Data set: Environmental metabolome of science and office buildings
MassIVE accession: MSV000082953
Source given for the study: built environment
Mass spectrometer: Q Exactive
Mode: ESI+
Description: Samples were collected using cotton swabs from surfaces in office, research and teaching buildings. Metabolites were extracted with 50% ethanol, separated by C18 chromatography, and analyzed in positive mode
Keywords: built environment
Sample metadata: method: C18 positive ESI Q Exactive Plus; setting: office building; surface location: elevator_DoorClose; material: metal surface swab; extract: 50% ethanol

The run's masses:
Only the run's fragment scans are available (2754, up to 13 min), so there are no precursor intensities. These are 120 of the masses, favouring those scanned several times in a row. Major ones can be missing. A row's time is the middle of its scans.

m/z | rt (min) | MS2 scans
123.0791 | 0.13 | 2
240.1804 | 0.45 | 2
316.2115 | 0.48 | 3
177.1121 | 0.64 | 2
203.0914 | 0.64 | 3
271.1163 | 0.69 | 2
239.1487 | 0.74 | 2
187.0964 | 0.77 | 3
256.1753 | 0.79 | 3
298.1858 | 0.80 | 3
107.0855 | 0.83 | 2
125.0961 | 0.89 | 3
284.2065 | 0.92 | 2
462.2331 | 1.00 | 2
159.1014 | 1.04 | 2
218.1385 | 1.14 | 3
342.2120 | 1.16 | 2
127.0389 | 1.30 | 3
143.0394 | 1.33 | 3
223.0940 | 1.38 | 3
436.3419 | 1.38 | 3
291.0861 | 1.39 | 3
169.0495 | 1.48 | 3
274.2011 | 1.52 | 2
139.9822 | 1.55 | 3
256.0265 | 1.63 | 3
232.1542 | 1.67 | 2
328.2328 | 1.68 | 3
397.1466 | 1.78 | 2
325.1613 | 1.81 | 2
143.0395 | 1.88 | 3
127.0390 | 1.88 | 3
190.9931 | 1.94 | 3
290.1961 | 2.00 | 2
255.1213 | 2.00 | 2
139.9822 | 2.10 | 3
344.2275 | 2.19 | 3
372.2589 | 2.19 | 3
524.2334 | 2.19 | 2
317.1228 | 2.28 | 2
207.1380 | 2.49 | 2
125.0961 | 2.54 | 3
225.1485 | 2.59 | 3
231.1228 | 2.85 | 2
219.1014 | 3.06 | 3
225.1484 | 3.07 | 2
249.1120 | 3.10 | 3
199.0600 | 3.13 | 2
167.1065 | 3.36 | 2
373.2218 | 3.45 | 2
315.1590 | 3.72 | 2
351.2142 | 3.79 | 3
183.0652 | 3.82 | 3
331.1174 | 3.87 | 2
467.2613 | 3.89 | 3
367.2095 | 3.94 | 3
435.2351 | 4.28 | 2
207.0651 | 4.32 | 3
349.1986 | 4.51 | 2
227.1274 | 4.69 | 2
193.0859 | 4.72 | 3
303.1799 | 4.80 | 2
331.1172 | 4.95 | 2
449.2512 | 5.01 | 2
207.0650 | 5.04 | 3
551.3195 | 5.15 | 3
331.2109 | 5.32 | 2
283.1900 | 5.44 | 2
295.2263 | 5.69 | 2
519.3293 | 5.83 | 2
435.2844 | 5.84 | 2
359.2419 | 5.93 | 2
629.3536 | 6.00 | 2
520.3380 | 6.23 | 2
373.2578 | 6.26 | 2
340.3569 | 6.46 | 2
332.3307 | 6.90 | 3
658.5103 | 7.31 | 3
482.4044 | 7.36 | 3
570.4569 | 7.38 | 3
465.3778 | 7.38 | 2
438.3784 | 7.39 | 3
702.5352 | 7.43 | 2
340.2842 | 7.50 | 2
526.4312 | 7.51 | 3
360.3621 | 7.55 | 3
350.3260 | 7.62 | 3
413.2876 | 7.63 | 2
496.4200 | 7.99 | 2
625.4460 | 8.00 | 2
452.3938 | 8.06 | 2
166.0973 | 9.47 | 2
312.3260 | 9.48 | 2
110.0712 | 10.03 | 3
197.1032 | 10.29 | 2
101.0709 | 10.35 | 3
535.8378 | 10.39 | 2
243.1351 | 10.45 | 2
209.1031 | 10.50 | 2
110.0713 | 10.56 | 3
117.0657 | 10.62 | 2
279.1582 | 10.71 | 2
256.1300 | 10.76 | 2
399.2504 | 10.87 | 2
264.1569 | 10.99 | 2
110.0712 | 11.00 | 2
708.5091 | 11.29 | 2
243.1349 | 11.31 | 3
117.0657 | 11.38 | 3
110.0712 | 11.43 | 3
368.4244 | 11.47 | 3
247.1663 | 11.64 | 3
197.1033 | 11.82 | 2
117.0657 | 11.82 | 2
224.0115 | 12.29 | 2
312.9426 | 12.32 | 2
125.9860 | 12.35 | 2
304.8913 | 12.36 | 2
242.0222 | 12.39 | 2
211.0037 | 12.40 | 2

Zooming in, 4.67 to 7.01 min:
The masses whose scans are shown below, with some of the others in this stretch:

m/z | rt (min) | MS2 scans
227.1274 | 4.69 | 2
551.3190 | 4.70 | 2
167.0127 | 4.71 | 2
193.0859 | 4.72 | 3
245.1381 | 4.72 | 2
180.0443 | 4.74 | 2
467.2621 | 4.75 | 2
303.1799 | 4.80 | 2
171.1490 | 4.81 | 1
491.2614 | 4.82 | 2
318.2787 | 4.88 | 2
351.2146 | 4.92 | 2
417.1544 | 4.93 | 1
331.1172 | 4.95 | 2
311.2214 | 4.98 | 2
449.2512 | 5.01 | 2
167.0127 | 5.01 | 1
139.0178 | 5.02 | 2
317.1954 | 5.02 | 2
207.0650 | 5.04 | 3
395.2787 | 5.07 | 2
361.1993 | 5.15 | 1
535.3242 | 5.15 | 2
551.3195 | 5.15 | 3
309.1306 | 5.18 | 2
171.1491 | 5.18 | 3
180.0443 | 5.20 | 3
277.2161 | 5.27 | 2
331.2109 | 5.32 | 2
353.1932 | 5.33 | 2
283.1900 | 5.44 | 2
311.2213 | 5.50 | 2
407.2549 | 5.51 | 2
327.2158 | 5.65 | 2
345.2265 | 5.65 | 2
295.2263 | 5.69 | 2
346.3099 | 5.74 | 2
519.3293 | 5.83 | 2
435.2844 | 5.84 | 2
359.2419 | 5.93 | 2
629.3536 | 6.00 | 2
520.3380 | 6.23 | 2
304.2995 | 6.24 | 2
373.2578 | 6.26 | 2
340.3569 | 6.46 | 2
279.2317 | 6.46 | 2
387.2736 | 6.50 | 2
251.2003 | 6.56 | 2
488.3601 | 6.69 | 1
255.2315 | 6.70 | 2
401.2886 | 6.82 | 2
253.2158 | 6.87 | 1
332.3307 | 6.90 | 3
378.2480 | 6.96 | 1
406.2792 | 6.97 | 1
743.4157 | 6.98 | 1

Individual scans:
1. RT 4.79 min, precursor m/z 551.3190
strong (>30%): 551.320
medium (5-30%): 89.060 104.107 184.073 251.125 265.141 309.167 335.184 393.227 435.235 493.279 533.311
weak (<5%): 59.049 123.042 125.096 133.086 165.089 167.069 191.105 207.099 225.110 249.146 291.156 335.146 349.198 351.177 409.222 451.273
By mass alone: 133.086 C6H13O3+, 125.096 C8H13O+, 104.107 C5H14NO+, 89.060 C4H9O2+, 59.049 C3H7O+.

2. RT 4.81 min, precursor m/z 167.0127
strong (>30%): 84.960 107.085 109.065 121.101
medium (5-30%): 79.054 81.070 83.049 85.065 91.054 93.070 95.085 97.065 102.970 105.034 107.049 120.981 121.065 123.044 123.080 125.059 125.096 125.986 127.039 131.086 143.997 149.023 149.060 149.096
Likely inorganic or metal-containing ion. A better scan would help confirm this.

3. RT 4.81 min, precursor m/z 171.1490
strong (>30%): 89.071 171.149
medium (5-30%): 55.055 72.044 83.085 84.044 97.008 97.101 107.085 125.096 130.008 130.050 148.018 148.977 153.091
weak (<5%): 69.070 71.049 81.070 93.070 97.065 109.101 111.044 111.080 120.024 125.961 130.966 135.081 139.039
C9H19N2O+; most likely C9H18N2O as [M+H]+. No structure assigned.
Annotated peaks:
171.149 C9H19N2O+ (precursor)
125.096 C8H13O+ (CH6N2 lost)
111.080 C7H11O+ (C2H8N2 lost)
109.101 C8H13+ (CH6N2O lost)
107.085 C8H11+
97.101 C7H13+ (C2H6N2O lost)
93.070 C7H9+
89.071 C3H9N2O+ (C6H10 lost)
84.044 C4H6NO+ (C5H13N lost)
83.085 C6H11+ (C3H8N2O lost)
72.044 C3H6NO+ (C6H13N lost)
69.070 C5H9+
55.055 C4H7+
Candidates for C9H18N2O [M+H]+, with the chance of each:
3-Cyclohexyl-1,1-dimethylurea, CN(C)C(=O)NC1CCCCC1: 0.14
none of these: 0.86

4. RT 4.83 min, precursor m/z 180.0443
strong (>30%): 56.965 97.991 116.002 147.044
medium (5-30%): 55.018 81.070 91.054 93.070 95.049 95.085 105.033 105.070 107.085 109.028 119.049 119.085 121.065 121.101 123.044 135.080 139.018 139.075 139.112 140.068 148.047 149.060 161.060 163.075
By mass alone: 105.070 C8H9+, 55.018 C3H3O+.

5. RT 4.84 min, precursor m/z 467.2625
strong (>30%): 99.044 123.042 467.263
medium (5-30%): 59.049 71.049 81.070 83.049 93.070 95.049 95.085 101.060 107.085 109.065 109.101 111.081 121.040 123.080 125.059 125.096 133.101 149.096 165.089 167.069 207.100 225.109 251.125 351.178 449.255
By mass alone: 149.096 C10H13O+, 133.101 C10H13+, 125.096 C8H13O+, 123.080 C8H11O+, 111.081 C7H11O+, 109.101 C8H13+, 109.065 C7H9O+, 107.085 C8H11+, 101.060 C5H9O2+, 99.044 C5H7O2+, 95.085 C7H11+, 95.049 C6H7O+, 93.070 C7H9+, 83.049 C5H7O+, 81.070 C6H9+, 71.049 C4H7O+, 59.049 C3H7O+. Ranked ion formulas (unconfirmed): C24H36N4NaO4+, score 0.19.

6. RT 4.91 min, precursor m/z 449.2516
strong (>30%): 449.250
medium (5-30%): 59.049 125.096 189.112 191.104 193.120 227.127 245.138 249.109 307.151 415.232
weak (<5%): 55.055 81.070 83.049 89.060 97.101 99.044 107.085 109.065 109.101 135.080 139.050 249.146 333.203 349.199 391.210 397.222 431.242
C23H38NaO7+; most likely C23H38O7 as [M+Na]+. No structure assigned.
Annotated peaks:
449.250 C23H38NaO7+ (precursor)
397.222 C21H33O7+ (C2H5Na lost)
349.199 C18H30NaO5+
333.203 C18H30NaO4+
307.151 C15H24NaO5+
249.146 C13H22NaO3+
249.109 C12H18NaO4+
245.138 C12H21O5+
227.127 C12H19O4+
193.120 C10H18NaO2+
191.104 C10H16NaO2+
189.112 C9H17O4+
135.080 C9H11O+
125.096 C8H13O+
109.101 C8H13+
109.065 C7H9O+
107.085 C8H11+
99.044 C5H7O2+
97.101 C7H13+
89.060 C4H9O2+
83.049 C5H7O+
81.070 C6H9+
59.049 C3H7O+
55.055 C4H7+

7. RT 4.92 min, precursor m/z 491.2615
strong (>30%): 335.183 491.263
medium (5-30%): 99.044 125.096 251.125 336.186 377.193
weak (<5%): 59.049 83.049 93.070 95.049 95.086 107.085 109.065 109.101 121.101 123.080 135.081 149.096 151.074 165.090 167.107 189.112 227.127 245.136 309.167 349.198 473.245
C25H40NaO8+; most likely C25H40O8 as [M+Na]+. No structure assigned. A better scan would help confirm this.
Annotated peaks:
491.263 C25H40NaO8+ (precursor)
377.193 C19H30NaO6+
349.198 C18H30NaO5+
335.183 C17H28NaO5+
309.167 C15H26NaO5+
251.125 C12H20NaO4+
245.136 C10H22NaO5+
227.127 C12H19O4+
189.112 C9H17O4+
167.107 C10H15O2+
165.090 C10H13O2+
149.096 C10H13O+
135.081 C9H11O+
125.096 C8H13O+
123.080 C8H11O+
121.101 C9H13+
109.101 C8H13+
109.065 C7H9O+
107.085 C8H11+
99.044 C5H7O2+
95.086 C7H11+
95.049 C6H7O+
93.070 C7H9+
83.049 C5H7O+
59.049 C3H7O+

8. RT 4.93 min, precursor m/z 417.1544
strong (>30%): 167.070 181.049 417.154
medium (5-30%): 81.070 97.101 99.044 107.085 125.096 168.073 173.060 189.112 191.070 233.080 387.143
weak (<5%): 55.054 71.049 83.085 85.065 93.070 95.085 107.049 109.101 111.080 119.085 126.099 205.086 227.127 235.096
Tentatively Ciwujiatone, COc1cc(C(=O)C2COC(c3cc(OC)c(O)c(OC)c3)C2CO)cc(OC)c1O (C22H26O9, [M+H-H2O]+). Likely class: Furanoid lignans.
Annotated peaks:
417.154 C22H25O8+ (precursor)
387.143 C21H23O7+ (CH2O lost)
235.096 C13H15O4+
233.080 C13H13O4+
227.127 C12H19O4+
205.086 C12H13O3+
191.070 C11H11O3+
189.112 C9H17O4+
181.049 C9H9O4+
173.060 C11H9O2+
167.070 C9H11O3+
125.096 C8H13O+
111.080 C7H11O+
109.101 C8H13+
107.085 C8H11+
107.049 C7H7O+
99.044 C5H7O2+
97.101 C7H13+
95.085 C7H11+
93.070 C7H9+
81.070 C6H9+
55.054 C4H7+
Candidates for C22H26O9 [M+H-H2O]+, with the chance of each:
Ciwujiatone, COc1cc(C(=O)C2COC(c3cc(OC)c(O)c(OC)c3)C2CO)cc(OC)c1O: 0.55
COc1cc(C2OCC3C2COC3(O)c2cc(OC)c(O)c(OC)c2)cc(OC)c1O (in silico): 0.03
none of these: 0.42

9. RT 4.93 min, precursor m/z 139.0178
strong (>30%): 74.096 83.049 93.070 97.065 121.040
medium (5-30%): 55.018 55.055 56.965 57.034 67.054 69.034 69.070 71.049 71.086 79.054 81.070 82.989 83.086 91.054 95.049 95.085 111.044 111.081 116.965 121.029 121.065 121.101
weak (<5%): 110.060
By mass alone: 57.034 C3H5O+, 55.055 C4H7+.

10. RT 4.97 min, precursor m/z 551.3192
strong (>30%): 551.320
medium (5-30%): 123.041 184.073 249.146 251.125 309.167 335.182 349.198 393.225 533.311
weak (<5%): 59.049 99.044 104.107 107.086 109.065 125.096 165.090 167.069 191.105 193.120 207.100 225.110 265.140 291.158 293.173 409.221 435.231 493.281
By mass alone: 125.096 C8H13O+, 109.065 C7H9O+, 107.086 C8H11+, 104.107 C5H14NO+, 99.044 C5H7O2+, 59.049 C3H7O+.

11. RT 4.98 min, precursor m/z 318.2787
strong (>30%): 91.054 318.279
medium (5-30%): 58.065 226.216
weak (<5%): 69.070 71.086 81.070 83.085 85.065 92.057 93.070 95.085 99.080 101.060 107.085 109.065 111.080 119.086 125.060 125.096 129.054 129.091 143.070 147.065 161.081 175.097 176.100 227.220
C21H36NO+; most likely C21H36NO as [M]+. No structure assigned.
Annotated peaks:
318.279 C21H36NO+ (precursor)
226.216 C14H28NO+ (C7H8 lost)
125.096 C8H13O+
111.080 C7H11O+
99.080 C6H11O+
95.085 C7H11+
91.054 C7H7+
83.085 C6H11+
81.070 C6H9+
69.070 C5H9+
58.065 C3H8N+
Candidates for C21H36NO [M]+, with the chance of each:
CC(=O)CCCCCCCCCC[N+](C)(C)Cc1ccccc1 (in silico): 0.23
none of these: 0.77

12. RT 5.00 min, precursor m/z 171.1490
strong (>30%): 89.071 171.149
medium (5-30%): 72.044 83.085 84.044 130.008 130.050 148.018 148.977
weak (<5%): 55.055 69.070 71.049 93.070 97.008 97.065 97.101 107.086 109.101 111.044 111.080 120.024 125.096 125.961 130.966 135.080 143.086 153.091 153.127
C9H19N2O+; most likely C9H18N2O as [M+H]+. No structure assigned.
Annotated peaks:
171.149 C9H19N2O+ (precursor)
125.096 C8H13O+ (CH6N2 lost)
111.080 C7H11O+ (C2H8N2 lost)
109.101 C8H13+ (CH6N2O lost)
107.086 C8H11+
97.101 C7H13+ (C2H6N2O lost)
93.070 C7H9+
89.071 C3H9N2O+ (C6H10 lost)
84.044 C4H6NO+ (C5H13N lost)
83.085 C6H11+ (C3H8N2O lost)
72.044 C3H6NO+ (C6H13N lost)
69.070 C5H9+
55.055 C4H7+
Candidates for C9H18N2O [M+H]+, with the chance of each:
3-Cyclohexyl-1,1-dimethylurea, CN(C)C(=O)NC1CCCCC1: 0.14
none of these: 0.86

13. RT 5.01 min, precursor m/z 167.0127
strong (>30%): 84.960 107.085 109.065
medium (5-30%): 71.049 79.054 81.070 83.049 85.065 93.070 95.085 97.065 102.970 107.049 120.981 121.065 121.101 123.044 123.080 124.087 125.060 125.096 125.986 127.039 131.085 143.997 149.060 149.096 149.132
Likely inorganic or metal-containing ion. A better scan would help confirm this.

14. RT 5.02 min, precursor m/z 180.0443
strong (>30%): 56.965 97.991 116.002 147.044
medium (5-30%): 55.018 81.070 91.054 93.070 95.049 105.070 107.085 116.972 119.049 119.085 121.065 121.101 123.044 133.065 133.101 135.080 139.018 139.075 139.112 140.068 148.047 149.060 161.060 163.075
By mass alone: 105.070 C8H9+, 55.018 C3H3O+.

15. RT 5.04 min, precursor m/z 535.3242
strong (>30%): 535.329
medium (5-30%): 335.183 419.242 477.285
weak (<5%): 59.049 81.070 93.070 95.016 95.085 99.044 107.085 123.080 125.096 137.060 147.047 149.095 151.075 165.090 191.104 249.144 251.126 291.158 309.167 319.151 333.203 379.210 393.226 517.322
By mass alone: 125.096 C8H13O+, 123.080 C8H11O+, 107.085 C8H11+, 99.044 C5H7O2+, 95.085 C7H11+, 93.070 C7H9+, 81.070 C6H9+, 59.049 C3H7O+.

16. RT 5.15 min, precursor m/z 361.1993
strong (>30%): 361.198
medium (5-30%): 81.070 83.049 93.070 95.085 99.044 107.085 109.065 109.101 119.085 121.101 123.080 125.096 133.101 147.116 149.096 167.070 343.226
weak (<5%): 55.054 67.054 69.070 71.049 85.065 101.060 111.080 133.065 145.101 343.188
Ion formula probably C19H30NaO5+. This ion alone may not settle the call.
Annotated peaks:
361.198 C19H30NaO5+ (precursor)
343.188 C19H28NaO4+ (H2O lost)
167.070 C9H11O3+
149.096 C10H13O+
147.116 C11H15+
145.101 C11H13+
133.101 C10H13+
133.065 C9H9O+
125.096 C8H13O+
123.080 C8H11O+
121.101 C9H13+
119.085 C9H11+
111.080 C7H11O+
109.101 C8H13+
109.065 C7H9O+
107.085 C8H11+
101.060 C5H9O2+
99.044 C5H7O2+
95.085 C7H11+
93.070 C7H9+
85.065 C5H9O+
83.049 C5H7O+
81.070 C6H9+
71.049 C4H7O+
69.070 C5H9+
67.054 C5H7+
55.054 C4H7+

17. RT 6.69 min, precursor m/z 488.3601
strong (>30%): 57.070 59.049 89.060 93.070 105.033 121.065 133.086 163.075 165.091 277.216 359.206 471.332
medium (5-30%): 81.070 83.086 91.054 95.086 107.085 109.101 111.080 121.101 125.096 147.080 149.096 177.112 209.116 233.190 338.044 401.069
Likely CC(C)(C)CC(C)(C)c1ccc(OCCOCCOCCOCCOCCOCCO)cc1 (C26H46O7, [M+NH4]+).
Annotated peaks:
471.332 C26H47O7+ (NH3 lost)
359.206 C18H31O7+ from *c1ccc(OCCOCCOCCOCCOCCOCCO)cc1
233.190 C16H25O+ from *CCOc1ccc(C(C)(C)CC(C)(C)C)cc1
209.116 C12H17O3+
165.091 C10H13O2+
163.075 C10H11O2+
149.096 C10H13O+
147.080 C10H11O+
125.096 C8H13O+
121.101 C9H13+
121.065 C8H9O+
111.080 C7H11O+
109.101 C8H13+
107.085 C8H11+
105.033 C7H5O+
95.086 C7H11+
93.070 C7H9+
91.054 C7H7+
83.086 C6H11+
81.070 C6H9+
59.049 C3H7O+
57.070 C4H9+ from *C(C)(C)C
Candidates for C26H46O7 [M+NH4]+, with the chance of each:
CC(C)(C)CC(C)(C)c1ccc(OCCOCCOCCOCCOCCOCCO)cc1: 0.70
none of these: 0.30

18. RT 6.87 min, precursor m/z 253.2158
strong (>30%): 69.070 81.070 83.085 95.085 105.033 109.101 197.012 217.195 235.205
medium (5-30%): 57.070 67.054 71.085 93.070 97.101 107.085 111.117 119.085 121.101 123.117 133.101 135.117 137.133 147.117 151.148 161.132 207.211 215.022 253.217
Composition C16H29O2+; not identified further.
Annotated peaks:
253.217 C16H29O2+ (precursor)
235.205 C16H27O+ (H2O lost)
217.195 C16H25+ (2 H2O lost)
207.211 C15H27+ (CH2O2 lost)
151.148 C11H19+
137.133 C10H17+
135.117 C10H15+
133.101 C10H13+
123.117 C9H15+
121.101 C9H13+
119.085 C9H11+
111.117 C8H15+
109.101 C8H13+
107.085 C8H11+
97.101 C7H13+
95.085 C7H11+
93.070 C7H9+
83.085 C6H11+
81.070 C6H9+
71.085 C5H11+
69.070 C5H9+
67.054 C5H7+
57.070 C4H9+

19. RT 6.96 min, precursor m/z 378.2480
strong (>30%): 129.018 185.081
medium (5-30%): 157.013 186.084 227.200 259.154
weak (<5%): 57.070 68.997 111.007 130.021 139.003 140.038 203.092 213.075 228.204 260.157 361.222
Neutral formula C18H32O7 ([M+NH4]+); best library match Tributyl citrate, SMILES CCCCOC(=O)CC(O)(CC(=O)OCCCC)C(=O)OCCCC. No standard was run, so an isomer is possible.
Annotated peaks:
259.154 C13H23O5+
185.081 C9H13O4+
157.013 C6H5O5+
129.018 C5H5O4+
111.007 C5H3O3+
68.997 C3HO2+
57.070 C4H9+ from *CCCC

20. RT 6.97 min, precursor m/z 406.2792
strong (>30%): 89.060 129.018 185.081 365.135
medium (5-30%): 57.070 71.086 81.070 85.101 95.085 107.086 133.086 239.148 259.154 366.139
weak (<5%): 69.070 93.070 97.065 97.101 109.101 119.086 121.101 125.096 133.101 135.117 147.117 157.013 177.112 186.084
By mass alone: 133.086 C6H13O3+, 129.018 C5H5O4+, 107.086 C8H11+, 95.085 C7H11+, 89.060 C4H9O2+, 85.101 C6H13+, 81.070 C6H9+, 71.086 C5H11+, 57.070 C4H9+.

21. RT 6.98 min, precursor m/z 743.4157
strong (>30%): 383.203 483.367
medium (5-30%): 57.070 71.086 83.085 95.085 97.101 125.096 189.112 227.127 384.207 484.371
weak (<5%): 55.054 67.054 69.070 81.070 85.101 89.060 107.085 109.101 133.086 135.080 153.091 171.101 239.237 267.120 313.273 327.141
Elutes with scan 19, and together they fit one molecule, C18H32O7, as [M+NH4]+ there and [2M+Na]+ here. Going by this scan only: By mass alone: 125.096 C8H13O+, 97.101 C7H13+, 95.085 C7H11+, 83.085 C6H11+, 71.086 C5H11+, 57.070 C4H9+.

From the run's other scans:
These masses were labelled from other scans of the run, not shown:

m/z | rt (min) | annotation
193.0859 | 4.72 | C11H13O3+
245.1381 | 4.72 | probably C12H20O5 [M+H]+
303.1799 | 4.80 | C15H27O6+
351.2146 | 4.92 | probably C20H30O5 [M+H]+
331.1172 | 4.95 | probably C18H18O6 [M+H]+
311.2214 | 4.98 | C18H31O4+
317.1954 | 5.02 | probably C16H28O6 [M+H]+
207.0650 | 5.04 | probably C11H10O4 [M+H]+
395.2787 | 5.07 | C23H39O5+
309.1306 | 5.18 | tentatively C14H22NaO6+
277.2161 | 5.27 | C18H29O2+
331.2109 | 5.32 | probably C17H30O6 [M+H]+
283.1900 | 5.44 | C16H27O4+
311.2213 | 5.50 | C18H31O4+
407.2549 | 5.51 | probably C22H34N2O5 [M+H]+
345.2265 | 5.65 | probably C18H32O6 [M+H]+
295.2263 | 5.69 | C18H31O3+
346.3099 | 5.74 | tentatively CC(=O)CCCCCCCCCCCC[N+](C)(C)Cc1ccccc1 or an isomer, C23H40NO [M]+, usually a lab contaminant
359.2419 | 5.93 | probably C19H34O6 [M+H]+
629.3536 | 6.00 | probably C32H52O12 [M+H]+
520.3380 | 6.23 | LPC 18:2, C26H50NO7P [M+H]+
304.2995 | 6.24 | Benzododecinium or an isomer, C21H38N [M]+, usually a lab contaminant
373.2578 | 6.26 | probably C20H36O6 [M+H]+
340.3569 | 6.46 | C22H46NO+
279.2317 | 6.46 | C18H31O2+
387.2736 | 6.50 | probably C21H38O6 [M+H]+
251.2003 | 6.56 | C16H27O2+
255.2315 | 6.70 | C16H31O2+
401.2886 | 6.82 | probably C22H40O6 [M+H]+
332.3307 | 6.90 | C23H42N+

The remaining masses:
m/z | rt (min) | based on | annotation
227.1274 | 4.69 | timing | probably [M+H-H2O]+ of the molecule that gives 245.1381 (C12H20O5)
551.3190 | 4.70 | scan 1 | unknown
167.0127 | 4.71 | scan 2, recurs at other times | probably an inorganic or metal-containing ion (perhaps background, or a peak's tail)
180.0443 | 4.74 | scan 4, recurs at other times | unknown (perhaps background, or a peak's tail)
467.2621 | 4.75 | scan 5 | unknown
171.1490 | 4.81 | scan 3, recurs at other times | probably C9H18N2O [M+H]+ (perhaps background, or a peak's tail)
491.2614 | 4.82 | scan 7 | probably C25H40O8 [M+Na]+
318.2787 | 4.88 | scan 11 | probably C21H36NO [M]+
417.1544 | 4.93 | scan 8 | tentatively Ciwujiatone, C22H26O9 [M+H-H2O]+
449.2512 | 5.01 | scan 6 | probably C23H38O7 [M+Na]+
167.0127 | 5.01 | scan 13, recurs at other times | probably an inorganic or metal-containing ion (perhaps background, or a peak's tail)
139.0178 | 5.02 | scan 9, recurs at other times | unknown (perhaps background, or a peak's tail)
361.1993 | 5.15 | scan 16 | tentatively C19H30NaO5+
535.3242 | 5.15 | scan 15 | unknown
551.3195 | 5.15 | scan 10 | unknown
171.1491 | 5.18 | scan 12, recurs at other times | probably C9H18N2O [M+H]+ (perhaps background, or a peak's tail)
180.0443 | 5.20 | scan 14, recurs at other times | unknown (perhaps background, or a peak's tail)
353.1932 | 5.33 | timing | probably [M+Na]+ of the molecule that gives 331.2109 (C17H30O6)
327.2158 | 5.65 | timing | probably [M+H-H2O]+ of the molecule that gives 345.2265 (C18H32O6)
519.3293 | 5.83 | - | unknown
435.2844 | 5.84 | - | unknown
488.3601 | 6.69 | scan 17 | likely CC(C)(C)CC(C)(C)c1ccc(OCCOCCOCCOCCOCCOCCO)cc1, C26H46O7 [M+NH4]+, usually a lab contaminant
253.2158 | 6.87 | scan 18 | C16H29O2+
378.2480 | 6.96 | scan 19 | putatively Tributyl citrate, C18H32O7 [M+NH4]+, usually a lab contaminant
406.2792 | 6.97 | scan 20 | unknown
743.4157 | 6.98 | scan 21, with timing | probably [2M+Na]+ of the molecule that gives 378.2480 (putatively Tributyl citrate), usually a lab contaminant

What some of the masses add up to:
- At 4.72 min, 2 masses probably come from one molecule, C12H20O5: 245.1381 [M+H]+ and 227.1274 [M+H-H2O]+.
- At 5.32 min, 2 masses probably come from one molecule, C17H30O6: 331.2109 [M+H]+ and 353.1932 [M+Na]+.
- At 5.65 min, 2 masses probably come from one molecule, C18H32O6: 345.2265 [M+H]+ and 327.2158 [M+H-H2O]+.
- At 6.96 min, 2 masses probably come from one molecule, putatively Tributyl citrate (C18H32O7), usually a lab contaminant: 378.2480 [M+NH4]+ and 743.4157 [2M+Na]+.